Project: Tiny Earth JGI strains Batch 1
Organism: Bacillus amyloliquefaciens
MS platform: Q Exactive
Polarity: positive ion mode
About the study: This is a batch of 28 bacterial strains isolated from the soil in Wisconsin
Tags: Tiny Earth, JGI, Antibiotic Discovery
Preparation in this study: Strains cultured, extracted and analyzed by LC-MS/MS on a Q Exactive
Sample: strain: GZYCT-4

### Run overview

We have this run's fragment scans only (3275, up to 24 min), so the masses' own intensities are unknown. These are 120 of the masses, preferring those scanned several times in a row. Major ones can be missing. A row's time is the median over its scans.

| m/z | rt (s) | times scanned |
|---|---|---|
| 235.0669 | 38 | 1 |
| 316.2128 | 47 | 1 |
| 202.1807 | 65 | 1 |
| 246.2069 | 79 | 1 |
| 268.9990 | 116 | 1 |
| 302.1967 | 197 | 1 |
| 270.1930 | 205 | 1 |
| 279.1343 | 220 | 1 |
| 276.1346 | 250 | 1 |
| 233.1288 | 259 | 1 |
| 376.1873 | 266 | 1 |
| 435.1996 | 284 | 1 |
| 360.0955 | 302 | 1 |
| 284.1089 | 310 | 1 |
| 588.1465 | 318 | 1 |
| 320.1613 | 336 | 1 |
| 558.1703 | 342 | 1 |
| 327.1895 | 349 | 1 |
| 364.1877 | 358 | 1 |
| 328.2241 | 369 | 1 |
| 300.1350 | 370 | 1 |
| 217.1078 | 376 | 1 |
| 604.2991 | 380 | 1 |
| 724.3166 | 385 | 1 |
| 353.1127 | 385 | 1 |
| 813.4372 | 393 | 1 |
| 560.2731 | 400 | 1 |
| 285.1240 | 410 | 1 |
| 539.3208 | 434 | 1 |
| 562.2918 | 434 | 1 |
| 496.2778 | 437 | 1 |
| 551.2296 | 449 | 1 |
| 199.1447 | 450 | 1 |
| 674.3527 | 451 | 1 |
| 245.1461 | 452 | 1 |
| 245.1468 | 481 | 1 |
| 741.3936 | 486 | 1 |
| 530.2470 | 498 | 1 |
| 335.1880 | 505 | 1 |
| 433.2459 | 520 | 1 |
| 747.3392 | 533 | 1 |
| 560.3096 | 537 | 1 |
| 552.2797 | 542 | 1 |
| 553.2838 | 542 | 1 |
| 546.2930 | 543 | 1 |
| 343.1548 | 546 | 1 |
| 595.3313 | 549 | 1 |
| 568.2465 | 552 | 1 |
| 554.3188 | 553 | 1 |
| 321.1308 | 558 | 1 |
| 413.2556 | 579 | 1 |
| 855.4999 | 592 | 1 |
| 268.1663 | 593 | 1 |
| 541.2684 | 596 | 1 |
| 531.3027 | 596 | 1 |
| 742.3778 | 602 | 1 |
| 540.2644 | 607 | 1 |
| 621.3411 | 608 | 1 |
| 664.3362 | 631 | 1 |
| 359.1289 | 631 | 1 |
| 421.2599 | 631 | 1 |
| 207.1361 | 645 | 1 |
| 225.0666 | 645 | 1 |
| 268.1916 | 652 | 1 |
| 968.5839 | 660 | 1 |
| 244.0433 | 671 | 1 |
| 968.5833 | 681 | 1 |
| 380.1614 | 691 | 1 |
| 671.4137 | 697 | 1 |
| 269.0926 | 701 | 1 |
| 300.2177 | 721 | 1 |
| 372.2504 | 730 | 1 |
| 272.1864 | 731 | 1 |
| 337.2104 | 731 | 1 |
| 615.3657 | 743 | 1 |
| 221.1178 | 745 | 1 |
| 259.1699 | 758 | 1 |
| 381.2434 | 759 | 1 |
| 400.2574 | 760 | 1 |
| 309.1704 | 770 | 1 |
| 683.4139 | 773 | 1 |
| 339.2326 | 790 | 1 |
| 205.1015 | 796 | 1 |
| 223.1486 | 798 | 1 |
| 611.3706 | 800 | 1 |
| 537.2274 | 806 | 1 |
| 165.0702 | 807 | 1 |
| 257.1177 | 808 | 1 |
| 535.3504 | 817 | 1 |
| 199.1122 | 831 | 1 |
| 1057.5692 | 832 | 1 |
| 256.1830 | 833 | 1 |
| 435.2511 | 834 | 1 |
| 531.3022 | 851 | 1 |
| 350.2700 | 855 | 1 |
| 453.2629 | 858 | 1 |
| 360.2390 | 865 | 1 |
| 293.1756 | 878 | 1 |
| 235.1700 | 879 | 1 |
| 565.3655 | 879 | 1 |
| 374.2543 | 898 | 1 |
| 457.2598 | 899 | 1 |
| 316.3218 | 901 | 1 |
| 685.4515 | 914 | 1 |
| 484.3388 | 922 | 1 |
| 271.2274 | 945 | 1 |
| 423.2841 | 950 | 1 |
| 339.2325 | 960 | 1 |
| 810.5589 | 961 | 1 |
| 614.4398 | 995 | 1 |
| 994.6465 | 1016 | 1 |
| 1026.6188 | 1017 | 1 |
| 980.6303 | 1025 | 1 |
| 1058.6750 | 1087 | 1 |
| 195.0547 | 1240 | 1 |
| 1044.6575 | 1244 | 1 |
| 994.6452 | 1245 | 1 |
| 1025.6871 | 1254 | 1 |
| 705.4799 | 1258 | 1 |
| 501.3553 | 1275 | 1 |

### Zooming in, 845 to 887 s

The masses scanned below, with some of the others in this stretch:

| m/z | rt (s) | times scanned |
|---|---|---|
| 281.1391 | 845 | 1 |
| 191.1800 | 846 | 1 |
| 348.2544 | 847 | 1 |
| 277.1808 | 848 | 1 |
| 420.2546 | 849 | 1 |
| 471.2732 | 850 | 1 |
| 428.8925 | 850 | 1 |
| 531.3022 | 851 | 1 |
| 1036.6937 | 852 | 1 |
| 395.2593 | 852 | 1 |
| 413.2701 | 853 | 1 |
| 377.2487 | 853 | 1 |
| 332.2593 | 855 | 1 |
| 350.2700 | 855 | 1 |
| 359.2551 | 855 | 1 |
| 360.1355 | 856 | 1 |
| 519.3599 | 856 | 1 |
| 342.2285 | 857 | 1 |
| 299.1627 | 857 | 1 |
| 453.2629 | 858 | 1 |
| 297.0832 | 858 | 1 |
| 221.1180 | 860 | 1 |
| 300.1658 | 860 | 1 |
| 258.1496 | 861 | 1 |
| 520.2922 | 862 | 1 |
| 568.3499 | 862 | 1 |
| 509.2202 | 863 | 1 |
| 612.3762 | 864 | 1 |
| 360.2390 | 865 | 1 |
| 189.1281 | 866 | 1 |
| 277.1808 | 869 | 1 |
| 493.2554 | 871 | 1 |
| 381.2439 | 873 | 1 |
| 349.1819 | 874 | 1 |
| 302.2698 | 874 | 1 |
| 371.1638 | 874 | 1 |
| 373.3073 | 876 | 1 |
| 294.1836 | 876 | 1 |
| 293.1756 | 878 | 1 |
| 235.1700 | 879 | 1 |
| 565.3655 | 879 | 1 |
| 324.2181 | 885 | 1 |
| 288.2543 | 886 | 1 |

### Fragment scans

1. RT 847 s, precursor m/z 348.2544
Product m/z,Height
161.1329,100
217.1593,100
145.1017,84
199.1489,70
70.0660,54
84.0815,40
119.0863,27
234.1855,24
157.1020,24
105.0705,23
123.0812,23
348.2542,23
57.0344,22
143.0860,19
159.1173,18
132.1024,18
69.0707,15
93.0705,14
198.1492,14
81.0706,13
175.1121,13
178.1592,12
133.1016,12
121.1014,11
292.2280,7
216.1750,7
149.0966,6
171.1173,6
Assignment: The ion is C21H34NO3+. Estimated probability 0.99.
Assigned peaks:
- 57.0344 C3H5O+
- 69.0707 C5H9+
- 70.0660 C4H8N+
- 81.0706 C6H9+
- 84.0815 C5H10N+
- 93.0705 C7H9+
- 105.0705 C8H9+
- 119.0863 C9H11+
- 121.1014 C9H13+
- 123.0812 C8H11O+
- 132.1024 C6H14NO2+
- 133.1016 C10H13+
- 143.0860 C11H11+
- 145.1017 C11H13+
- 149.0966 C10H13O+
- 157.1020 C12H13+
- 159.1173 C12H15+
- 161.1329 C12H17+
- 171.1173 C13H15+
- 175.1121 C12H15O+
- 178.1592 C12H20N+
- 198.1492 C11H20NO2+
- 199.1489 C15H19+
- 216.1750 C15H22N+
- 217.1593 C15H21O+
- 234.1855 C15H24NO+
- 292.2280 C18H30NO2+ (C3H4O lost)
- 348.2542 C21H34NO3+ (precursor)

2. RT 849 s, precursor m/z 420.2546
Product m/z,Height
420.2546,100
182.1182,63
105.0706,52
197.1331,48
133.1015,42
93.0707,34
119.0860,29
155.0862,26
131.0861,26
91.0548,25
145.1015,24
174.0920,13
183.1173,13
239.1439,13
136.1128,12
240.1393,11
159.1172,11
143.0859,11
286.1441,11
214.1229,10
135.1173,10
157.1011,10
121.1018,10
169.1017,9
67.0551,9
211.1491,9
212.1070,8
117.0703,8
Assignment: The ion is C27H34NO3+. Estimated probability 0.95.
Assigned peaks:
- 67.0551 C5H7+
- 91.0548 C7H7+
- 93.0707 C7H9+
- 105.0706 C8H9+
- 117.0703 C9H9+
- 119.0860 C9H11+
- 121.1018 C9H13+
- 131.0861 C10H11+
- 133.1015 C10H13+
- 135.1173 C10H15+
- 136.1128 C9H14N+
- 143.0859 C11H11+
- 145.1015 C11H13+
- 155.0862 C12H11+
- 157.1011 C12H13+
- 159.1172 C12H15+
- 169.1017 C13H13+
- 174.0920 C11H12NO+
- 182.1182 C10H16NO2+
- 183.1173 C14H15+
- 197.1331 C15H17+
- 211.1491 C16H19+
- 212.1070 C14H14NO+
- 214.1229 C14H16NO+
- 239.1439 C17H19O+
- 240.1393 C16H18NO+
- 286.1441 C17H20NO3+
- 420.2546 C27H34NO3+ (precursor)

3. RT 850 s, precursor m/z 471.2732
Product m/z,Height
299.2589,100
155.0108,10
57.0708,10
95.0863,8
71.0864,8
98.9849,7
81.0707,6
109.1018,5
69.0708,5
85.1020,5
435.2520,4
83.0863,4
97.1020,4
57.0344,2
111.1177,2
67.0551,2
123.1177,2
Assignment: Lipid LPG 15:0 (C21H43O9P, [M+H]+); chains and positions are not fixed. Estimated probability 0.94.
Assigned peaks:
- 57.0708 C4H9+
- 69.0708 C5H9+
- 71.0864 C5H11+
- 81.0707 C6H9+
- 83.0863 C6H11+
- 85.1020 C6H13+
- 95.0863 C7H11+
- 97.1020 C7H13+
- 98.9849 H4O4P+
- 109.1018 C8H13+
- 155.0108 C3H8O5P+
- 299.2589 C18H35O3+
- 435.2520 C21H40O7P+ (2 H2O lost)

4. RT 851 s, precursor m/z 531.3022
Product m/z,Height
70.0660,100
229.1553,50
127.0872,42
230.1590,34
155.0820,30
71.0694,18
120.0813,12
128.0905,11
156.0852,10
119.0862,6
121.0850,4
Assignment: Small ions: 155.0820 C7H11N2O2+, 127.0872 C6H11N2O+, 120.0813 C8H10N+, 119.0862 C9H11+. No formula scored well. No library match.

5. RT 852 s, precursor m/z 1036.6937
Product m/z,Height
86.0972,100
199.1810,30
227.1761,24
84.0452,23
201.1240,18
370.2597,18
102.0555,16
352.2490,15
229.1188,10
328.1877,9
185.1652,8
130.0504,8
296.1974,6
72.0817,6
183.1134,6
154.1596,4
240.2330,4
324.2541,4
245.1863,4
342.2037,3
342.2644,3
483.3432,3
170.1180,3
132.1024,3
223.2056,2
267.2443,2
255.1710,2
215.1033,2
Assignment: C53H94N7O13+; most likely C53H93N7O13 as [M+H]+. No structure assigned. Estimated probability 0.99. Likely class: Peptidomimetics.
Assigned peaks:
- 72.0817 C4H10N+
- 84.0452 C4H6NO+
- 86.0972 C5H12N+
- 102.0555 C4H8NO2+
- 130.0504 C5H8NO3+
- 183.1134 C9H15N2O2+
- 185.1652 C10H21N2O+
- 199.1810 C11H23N2O+
- 201.1240 C9H17N2O3+
- 227.1761 C12H23N2O2+
- 229.1188 C10H17N2O4+
- 296.1974 C15H26N3O3+
- 328.1877 C15H26N3O5+
- 352.2490 C20H34NO4+
- 370.2597 C20H36NO5+

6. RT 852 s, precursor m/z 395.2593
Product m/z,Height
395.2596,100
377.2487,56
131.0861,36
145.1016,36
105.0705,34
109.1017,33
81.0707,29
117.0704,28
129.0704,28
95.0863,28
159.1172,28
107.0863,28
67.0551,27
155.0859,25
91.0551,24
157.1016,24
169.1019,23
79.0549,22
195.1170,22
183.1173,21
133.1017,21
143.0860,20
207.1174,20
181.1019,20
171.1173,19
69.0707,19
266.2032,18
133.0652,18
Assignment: The ion is C26H35O3+. Estimated probability 0.93.
Assigned peaks:
- 67.0551 C5H7+
- 69.0707 C5H9+
- 79.0549 C6H7+
- 81.0707 C6H9+
- 91.0551 C7H7+
- 95.0863 C7H11+
- 105.0705 C8H9+
- 107.0863 C8H11+
- 109.1017 C8H13+
- 117.0704 C9H9+
- 129.0704 C10H9+
- 131.0861 C10H11+
- 133.0652 C9H9O+
- 133.1017 C10H13+
- 143.0860 C11H11+
- 145.1016 C11H13+
- 155.0859 C12H11+
- 157.1016 C12H13+
- 159.1172 C12H15+
- 169.1019 C13H13+
- 171.1173 C13H15+
- 181.1019 C14H13+
- 183.1173 C14H15+
- 195.1170 C15H15+
- 207.1174 C16H15+
- 266.2032 C20H26+•
- 377.2487 C26H33O2+ (H2O lost)
- 395.2596 C26H35O3+ (precursor)

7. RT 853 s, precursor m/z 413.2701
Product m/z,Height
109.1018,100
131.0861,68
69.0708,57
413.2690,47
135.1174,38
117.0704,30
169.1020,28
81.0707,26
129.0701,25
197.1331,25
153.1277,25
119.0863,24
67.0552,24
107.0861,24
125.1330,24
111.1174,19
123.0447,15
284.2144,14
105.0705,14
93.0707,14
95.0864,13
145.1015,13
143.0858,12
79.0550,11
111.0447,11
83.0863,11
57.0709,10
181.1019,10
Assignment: C26H37O4+; most likely C26H36O4 as [M+H]+. No structure assigned. Estimated probability 0.81.
Assigned peaks:
- 57.0709 C4H9+
- 67.0552 C5H7+
- 69.0708 C5H9+
- 79.0550 C6H7+
- 81.0707 C6H9+
- 83.0863 C6H11+
- 93.0707 C7H9+
- 95.0864 C7H11+
- 105.0705 C8H9+
- 107.0861 C8H11+
- 109.1018 C8H13+
- 111.0447 C6H7O2+
- 111.1174 C8H15+
- 117.0704 C9H9+
- 119.0863 C9H11+
- 123.0447 C7H7O2+
- 125.1330 C9H17+
- 129.0701 C10H9+
- 131.0861 C10H11+
- 135.1174 C10H15+
- 143.0858 C11H11+
- 145.1015 C11H13+
- 153.1277 C10H17O+
- 169.1020 C13H13+
- 181.1019 C14H13+
- 197.1331 C15H17+
- 284.2144 C20H28O+•
- 413.2690 C26H37O4+ (precursor)

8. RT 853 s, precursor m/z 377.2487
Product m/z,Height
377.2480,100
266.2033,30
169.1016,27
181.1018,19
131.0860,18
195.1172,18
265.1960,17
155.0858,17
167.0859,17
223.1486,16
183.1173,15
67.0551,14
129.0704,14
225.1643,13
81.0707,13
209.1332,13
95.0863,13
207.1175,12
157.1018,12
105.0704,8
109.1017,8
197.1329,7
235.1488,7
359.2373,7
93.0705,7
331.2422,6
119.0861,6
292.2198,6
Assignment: Best ion formula, uncertain: C26H33O2+. Estimated probability 0.82.
Assigned peaks:
- 67.0551 C5H7+
- 81.0707 C6H9+
- 93.0705 C7H9+
- 95.0863 C7H11+
- 105.0704 C8H9+
- 109.1017 C8H13+
- 119.0861 C9H11+
- 129.0704 C10H9+
- 131.0860 C10H11+
- 155.0858 C12H11+
- 157.1018 C12H13+
- 167.0859 C13H11+
- 169.1016 C13H13+
- 181.1018 C14H13+
- 183.1173 C14H15+
- 195.1172 C15H15+
- 197.1329 C15H17+
- 207.1175 C16H15+
- 209.1332 C16H17+
- 223.1486 C17H19+
- 225.1643 C17H21+
- 235.1488 C18H19+
- 265.1960 C20H25+
- 266.2033 C20H26+•
- 292.2198 C22H28+•
- 359.2373 C26H31O+ (H2O lost)
- 377.2480 C26H33O2+ (precursor)

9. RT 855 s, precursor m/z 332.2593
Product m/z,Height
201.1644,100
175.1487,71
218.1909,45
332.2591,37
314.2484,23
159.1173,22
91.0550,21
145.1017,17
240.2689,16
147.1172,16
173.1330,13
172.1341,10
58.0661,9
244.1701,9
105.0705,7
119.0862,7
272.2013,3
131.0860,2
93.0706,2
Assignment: The ion is C21H34NO2+. Estimated probability 0.99.
Assigned peaks:
- 58.0661 C3H8N+
- 91.0550 C7H7+
- 105.0705 C8H9+
- 119.0862 C9H11+
- 145.1017 C11H13+
- 147.1172 C11H15+
- 159.1173 C12H15+
- 172.1341 C9H18NO2+
- 173.1330 C13H17+
- 175.1487 C13H19+
- 201.1644 C15H21+
- 218.1909 C15H24N+
- 244.1701 C16H22NO+ (C5H12O lost)
- 314.2484 C21H32NO+ (H2O lost)
- 332.2591 C21H34NO2+ (precursor)

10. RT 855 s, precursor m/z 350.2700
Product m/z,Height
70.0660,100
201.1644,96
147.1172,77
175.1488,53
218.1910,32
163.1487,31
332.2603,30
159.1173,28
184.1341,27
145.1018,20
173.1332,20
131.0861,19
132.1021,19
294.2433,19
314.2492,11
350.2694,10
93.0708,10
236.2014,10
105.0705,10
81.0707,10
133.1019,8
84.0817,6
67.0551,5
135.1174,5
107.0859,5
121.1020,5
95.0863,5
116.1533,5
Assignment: C21H36NO3+; most likely C21H35NO3 as [M+H]+. No structure assigned. Estimated probability 0.72.
Ranked candidates for C21H35NO3 [M+H]+:
- CC=CC1OCC2(COC(=O)NCCCCC)C(C)C=C(C)C1C2C: 8%
- not listed: 92%
Assigned peaks:
- 67.0551 C5H7+
- 70.0660 C4H8N+
- 81.0707 C6H9+
- 84.0817 C5H10N+
- 93.0708 C7H9+
- 95.0863 C7H11+
- 105.0705 C8H9+
- 107.0859 C8H11+
- 121.1020 C9H13+
- 131.0861 C10H11+
- 132.1021 C6H14NO2+
- 133.1019 C10H13+
- 135.1174 C10H15+
- 145.1018 C11H13+
- 147.1172 C11H15+
- 159.1173 C12H15+
- 163.1487 C12H19+
- 173.1332 C13H17+
- 175.1488 C13H19+
- 184.1341 C10H18NO2+
- 201.1644 C15H21+
- 218.1910 C15H24N+
- 236.2014 C15H26NO+
- 294.2433 C18H32NO2+ (C3H4O lost)
- 314.2492 C21H32NO+ (2 H2O lost)
- 332.2603 C21H34NO2+ (H2O lost)
- 350.2694 C21H36NO3+ (precursor)

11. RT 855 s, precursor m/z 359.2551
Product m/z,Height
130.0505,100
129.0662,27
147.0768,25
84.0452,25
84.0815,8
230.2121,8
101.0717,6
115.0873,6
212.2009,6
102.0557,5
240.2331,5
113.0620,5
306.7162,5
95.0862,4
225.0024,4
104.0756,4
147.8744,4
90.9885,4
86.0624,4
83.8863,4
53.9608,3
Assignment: C18H35N2O5+; most likely C18H34N2O5 as [M+H]+. No structure assigned. Estimated probability 0.94.
Assigned peaks:
- 84.0452 C4H6NO+
- 84.0815 C5H10N+
- 95.0862 C7H11+
- 101.0717 C4H9N2O+
- 102.0557 C4H8NO2+
- 115.0873 C5H11N2O+
- 129.0662 C5H9N2O2+
- 130.0505 C5H8NO3+
- 147.0768 C5H11N2O3+
- 212.2009 C13H26NO+
- 230.2121 C13H28NO2+
- 240.2331 C15H30NO+

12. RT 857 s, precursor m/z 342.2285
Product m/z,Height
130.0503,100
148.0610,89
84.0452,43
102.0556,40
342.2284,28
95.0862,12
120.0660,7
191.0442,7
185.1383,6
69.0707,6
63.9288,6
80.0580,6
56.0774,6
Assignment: The ion is C18H32NO5+. Estimated probability 1.00. Likely class: Carboxylic acids and derivatives.
Assigned peaks:
- 69.0707 C5H9+
- 84.0452 C4H6NO+
- 95.0862 C7H11+
- 102.0556 C4H8NO2+
- 120.0660 C4H10NO3+
- 130.0503 C5H8NO3+
- 148.0610 C5H10NO4+
- 342.2284 C18H32NO5+ (precursor)

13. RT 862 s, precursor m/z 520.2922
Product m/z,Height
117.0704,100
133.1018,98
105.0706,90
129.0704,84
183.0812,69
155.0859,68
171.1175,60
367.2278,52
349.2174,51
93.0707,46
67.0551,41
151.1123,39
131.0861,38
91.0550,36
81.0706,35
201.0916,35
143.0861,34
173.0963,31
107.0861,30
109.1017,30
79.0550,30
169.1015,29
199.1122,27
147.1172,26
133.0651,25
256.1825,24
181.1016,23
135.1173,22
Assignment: C28H42NO8+; most likely C28H38O8 as [M+NH4]+. No structure assigned. Estimated probability 0.99.
Ranked candidates for C28H38O8 [M+NH4]+:
- 7-O-succinyl macrolactin A, CC1CCCC=CC=CC(O)CC(O)CC=CC=CC(OC(=O)CCC(=O)O)CC=CC=CC(=O)O1: 41%
- not listed: 59%
Assigned peaks:
- 67.0551 C5H7+
- 79.0550 C6H7+
- 81.0706 C6H9+
- 91.0550 C7H7+
- 93.0707 C7H9+
- 105.0706 C8H9+
- 107.0861 C8H11+
- 109.1017 C8H13+
- 117.0704 C9H9+
- 129.0704 C10H9+
- 131.0861 C10H11+
- 133.0651 C9H9O+
- 133.1018 C10H13+
- 135.1173 C10H15+
- 143.0861 C11H11+
- 147.1172 C11H15+
- 151.1123 C10H15O+
- 155.0859 C12H11+
- 169.1015 C13H13+
- 171.1175 C13H15+
- 173.0963 C12H13O+
- 181.1016 C14H13+
- 183.0812 C13H11O+
- 199.1122 C14H15O+
- 201.0916 C13H13O2+
- 256.1825 C18H24O+•
- 367.2278 C24H31O3+

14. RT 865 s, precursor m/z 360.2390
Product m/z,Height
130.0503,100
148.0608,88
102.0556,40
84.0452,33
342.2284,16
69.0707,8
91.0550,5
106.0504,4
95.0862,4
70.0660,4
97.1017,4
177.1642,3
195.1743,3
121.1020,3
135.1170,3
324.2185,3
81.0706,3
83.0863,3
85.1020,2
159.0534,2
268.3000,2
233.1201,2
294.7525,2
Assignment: C18H34NO6+; most likely C18H33NO6 as [M+H]+. No structure assigned. Estimated probability 0.99. Likely class: Carboxylic acids and derivatives.
Ranked candidates for C18H33NO6 [M+H]+:
- 3-hydroxytridecanoyl glutamic acid, CCCCCCCCCCC(O)CC(=O)NC(CCC(=O)O)C(=O)O (in silico): 12%
- not listed: 88%
Assigned peaks:
- 69.0707 C5H9+
- 84.0452 C4H6NO+
- 91.0550 C7H7+
- 102.0556 C4H8NO2+
- 106.0504 C3H8NO3+
- 130.0503 C5H8NO3+
- 148.0608 C5H10NO4+
- 342.2284 C18H32NO5+ (H2O lost)

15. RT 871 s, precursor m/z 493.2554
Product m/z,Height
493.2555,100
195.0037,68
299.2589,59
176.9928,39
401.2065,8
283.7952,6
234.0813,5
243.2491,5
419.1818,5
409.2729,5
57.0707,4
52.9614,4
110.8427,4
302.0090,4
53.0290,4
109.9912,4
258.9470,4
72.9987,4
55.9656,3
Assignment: Probably LPG 15:0, C21H43O9P, as [M+Na]+. Estimated probability 0.90.
Assigned peaks:
- 57.0707 C4H9+
- 176.9928 C3H7NaO5P+
- 195.0037 C3H9NaO6P+
- 299.2589 C18H35O3+
- 409.2729 C20H42O6P+ (CHNaO3 lost)
- 419.1818 C17H33NaO8P+ (C4H10O lost)
- 493.2555 C21H43NaO9P+ (precursor)

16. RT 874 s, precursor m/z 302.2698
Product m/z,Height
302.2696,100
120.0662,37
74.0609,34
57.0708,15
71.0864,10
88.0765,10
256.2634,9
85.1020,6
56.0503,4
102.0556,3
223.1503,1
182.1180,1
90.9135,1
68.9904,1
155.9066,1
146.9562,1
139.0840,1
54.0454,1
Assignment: C17H36NO3+; most likely C17H35NO3 as [M+H]+. No structure assigned. Estimated probability 0.99. Likely class: Carboxylic acids and derivatives.
Assigned peaks:
- 56.0503 C3H6N+
- 57.0708 C4H9+
- 71.0864 C5H11+
- 74.0609 C3H8NO+
- 85.1020 C6H13+
- 88.0765 C4H10NO+
- 102.0556 C4H8NO2+
- 120.0662 C4H10NO3+
- 302.2696 C17H36NO3+ (precursor)

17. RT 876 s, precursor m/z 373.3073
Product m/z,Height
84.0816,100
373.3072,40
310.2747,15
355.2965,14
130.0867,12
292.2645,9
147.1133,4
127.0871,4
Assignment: C20H41N2O4+; most likely C20H40N2O4 as [M+H]+. No structure assigned. Estimated probability 0.97.
Assigned peaks:
- 84.0816 C5H10N+
- 130.0867 C6H12NO2+
- 292.2645 C19H34NO+
- 310.2747 C19H36NO2+ (CH5NO2 lost)
- 355.2965 C20H39N2O3+ (H2O lost)
- 373.3072 C20H41N2O4+ (precursor)

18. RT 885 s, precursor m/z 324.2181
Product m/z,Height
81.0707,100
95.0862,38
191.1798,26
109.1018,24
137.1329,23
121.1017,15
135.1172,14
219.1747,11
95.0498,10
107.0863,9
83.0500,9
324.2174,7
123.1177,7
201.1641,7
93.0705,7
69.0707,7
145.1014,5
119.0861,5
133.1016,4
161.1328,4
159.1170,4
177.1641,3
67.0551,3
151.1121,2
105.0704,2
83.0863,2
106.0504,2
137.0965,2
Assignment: The ion is C18H30NO4+. Estimated probability 1.00. Likely class: Prenol lipids.
Assigned peaks:
- 69.0707 C5H9+
- 81.0707 C6H9+
- 83.0500 C5H7O+
- 93.0705 C7H9+
- 95.0498 C6H7O+
- 95.0862 C7H11+
- 107.0863 C8H11+
- 109.1018 C8H13+
- 119.0861 C9H11+
- 121.1017 C9H13+
- 123.1177 C9H15+
- 133.1016 C10H13+
- 135.1172 C10H15+
- 137.1329 C10H17+
- 145.1014 C11H13+
- 159.1170 C12H15+
- 161.1328 C12H17+
- 191.1798 C14H23+
- 201.1641 C15H21+
- 219.1747 C15H23O+
- 324.2174 C18H30NO4+ (precursor)

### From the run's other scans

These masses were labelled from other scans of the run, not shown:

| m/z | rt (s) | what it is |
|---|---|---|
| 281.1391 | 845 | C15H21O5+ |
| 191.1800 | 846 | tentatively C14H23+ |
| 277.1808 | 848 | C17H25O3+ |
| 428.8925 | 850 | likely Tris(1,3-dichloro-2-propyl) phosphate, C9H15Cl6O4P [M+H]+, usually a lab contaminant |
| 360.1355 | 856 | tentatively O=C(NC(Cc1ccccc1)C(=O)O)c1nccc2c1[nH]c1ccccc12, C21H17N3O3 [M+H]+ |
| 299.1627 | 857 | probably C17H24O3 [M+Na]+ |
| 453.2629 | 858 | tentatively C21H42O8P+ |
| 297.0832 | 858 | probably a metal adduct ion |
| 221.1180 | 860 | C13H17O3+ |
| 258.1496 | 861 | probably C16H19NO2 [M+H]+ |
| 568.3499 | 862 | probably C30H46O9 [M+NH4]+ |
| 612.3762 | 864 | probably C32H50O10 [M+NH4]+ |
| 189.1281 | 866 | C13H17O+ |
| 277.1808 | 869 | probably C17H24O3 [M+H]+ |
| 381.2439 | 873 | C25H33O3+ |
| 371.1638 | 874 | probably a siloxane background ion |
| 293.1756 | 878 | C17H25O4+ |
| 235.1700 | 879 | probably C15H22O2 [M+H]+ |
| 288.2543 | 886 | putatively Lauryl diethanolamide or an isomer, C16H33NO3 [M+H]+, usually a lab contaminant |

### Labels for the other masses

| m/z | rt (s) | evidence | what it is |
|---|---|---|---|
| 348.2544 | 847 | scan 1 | C21H34NO3+ |
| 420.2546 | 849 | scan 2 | C27H34NO3+ |
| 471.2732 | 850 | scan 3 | LPG 15:0, C21H43O9P [M+H]+ |
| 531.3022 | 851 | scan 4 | unassigned |
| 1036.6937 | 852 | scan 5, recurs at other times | probably C53H93N7O13 [M+H]+ (perhaps background, or a peak's tail) |
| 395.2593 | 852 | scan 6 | C26H35O3+ |
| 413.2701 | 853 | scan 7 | probably C26H36O4 [M+H]+ |
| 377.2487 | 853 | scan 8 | tentatively C26H33O2+ |
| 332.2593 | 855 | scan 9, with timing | probably [M+H-H2O]+ of the molecule that gives 350.2700 (C21H35NO3) |
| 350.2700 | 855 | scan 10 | probably C21H35NO3 [M+H]+ |
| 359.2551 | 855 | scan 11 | probably C18H34N2O5 [M+H]+ |
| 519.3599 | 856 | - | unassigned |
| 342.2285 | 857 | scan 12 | C18H32NO5+ |
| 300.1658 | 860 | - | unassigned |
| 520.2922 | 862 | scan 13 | probably C28H38O8 [M+NH4]+ |
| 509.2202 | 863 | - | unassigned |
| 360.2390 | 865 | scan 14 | probably C18H33NO6 [M+H]+ |
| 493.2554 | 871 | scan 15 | likely LPG 15:0, C21H43O9P [M+Na]+ |
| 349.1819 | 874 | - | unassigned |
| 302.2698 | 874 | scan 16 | probably C17H35NO3 [M+H]+ |
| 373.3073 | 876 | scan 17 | probably C20H40N2O4 [M+H]+ |
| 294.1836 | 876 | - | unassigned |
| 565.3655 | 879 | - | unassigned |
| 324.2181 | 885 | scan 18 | C18H30NO4+ |

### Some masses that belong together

- At 855 s, 2 masses probably come from one molecule, C21H35NO3: 350.2700 [M+H]+ and 332.2593 [M+H-H2O]+.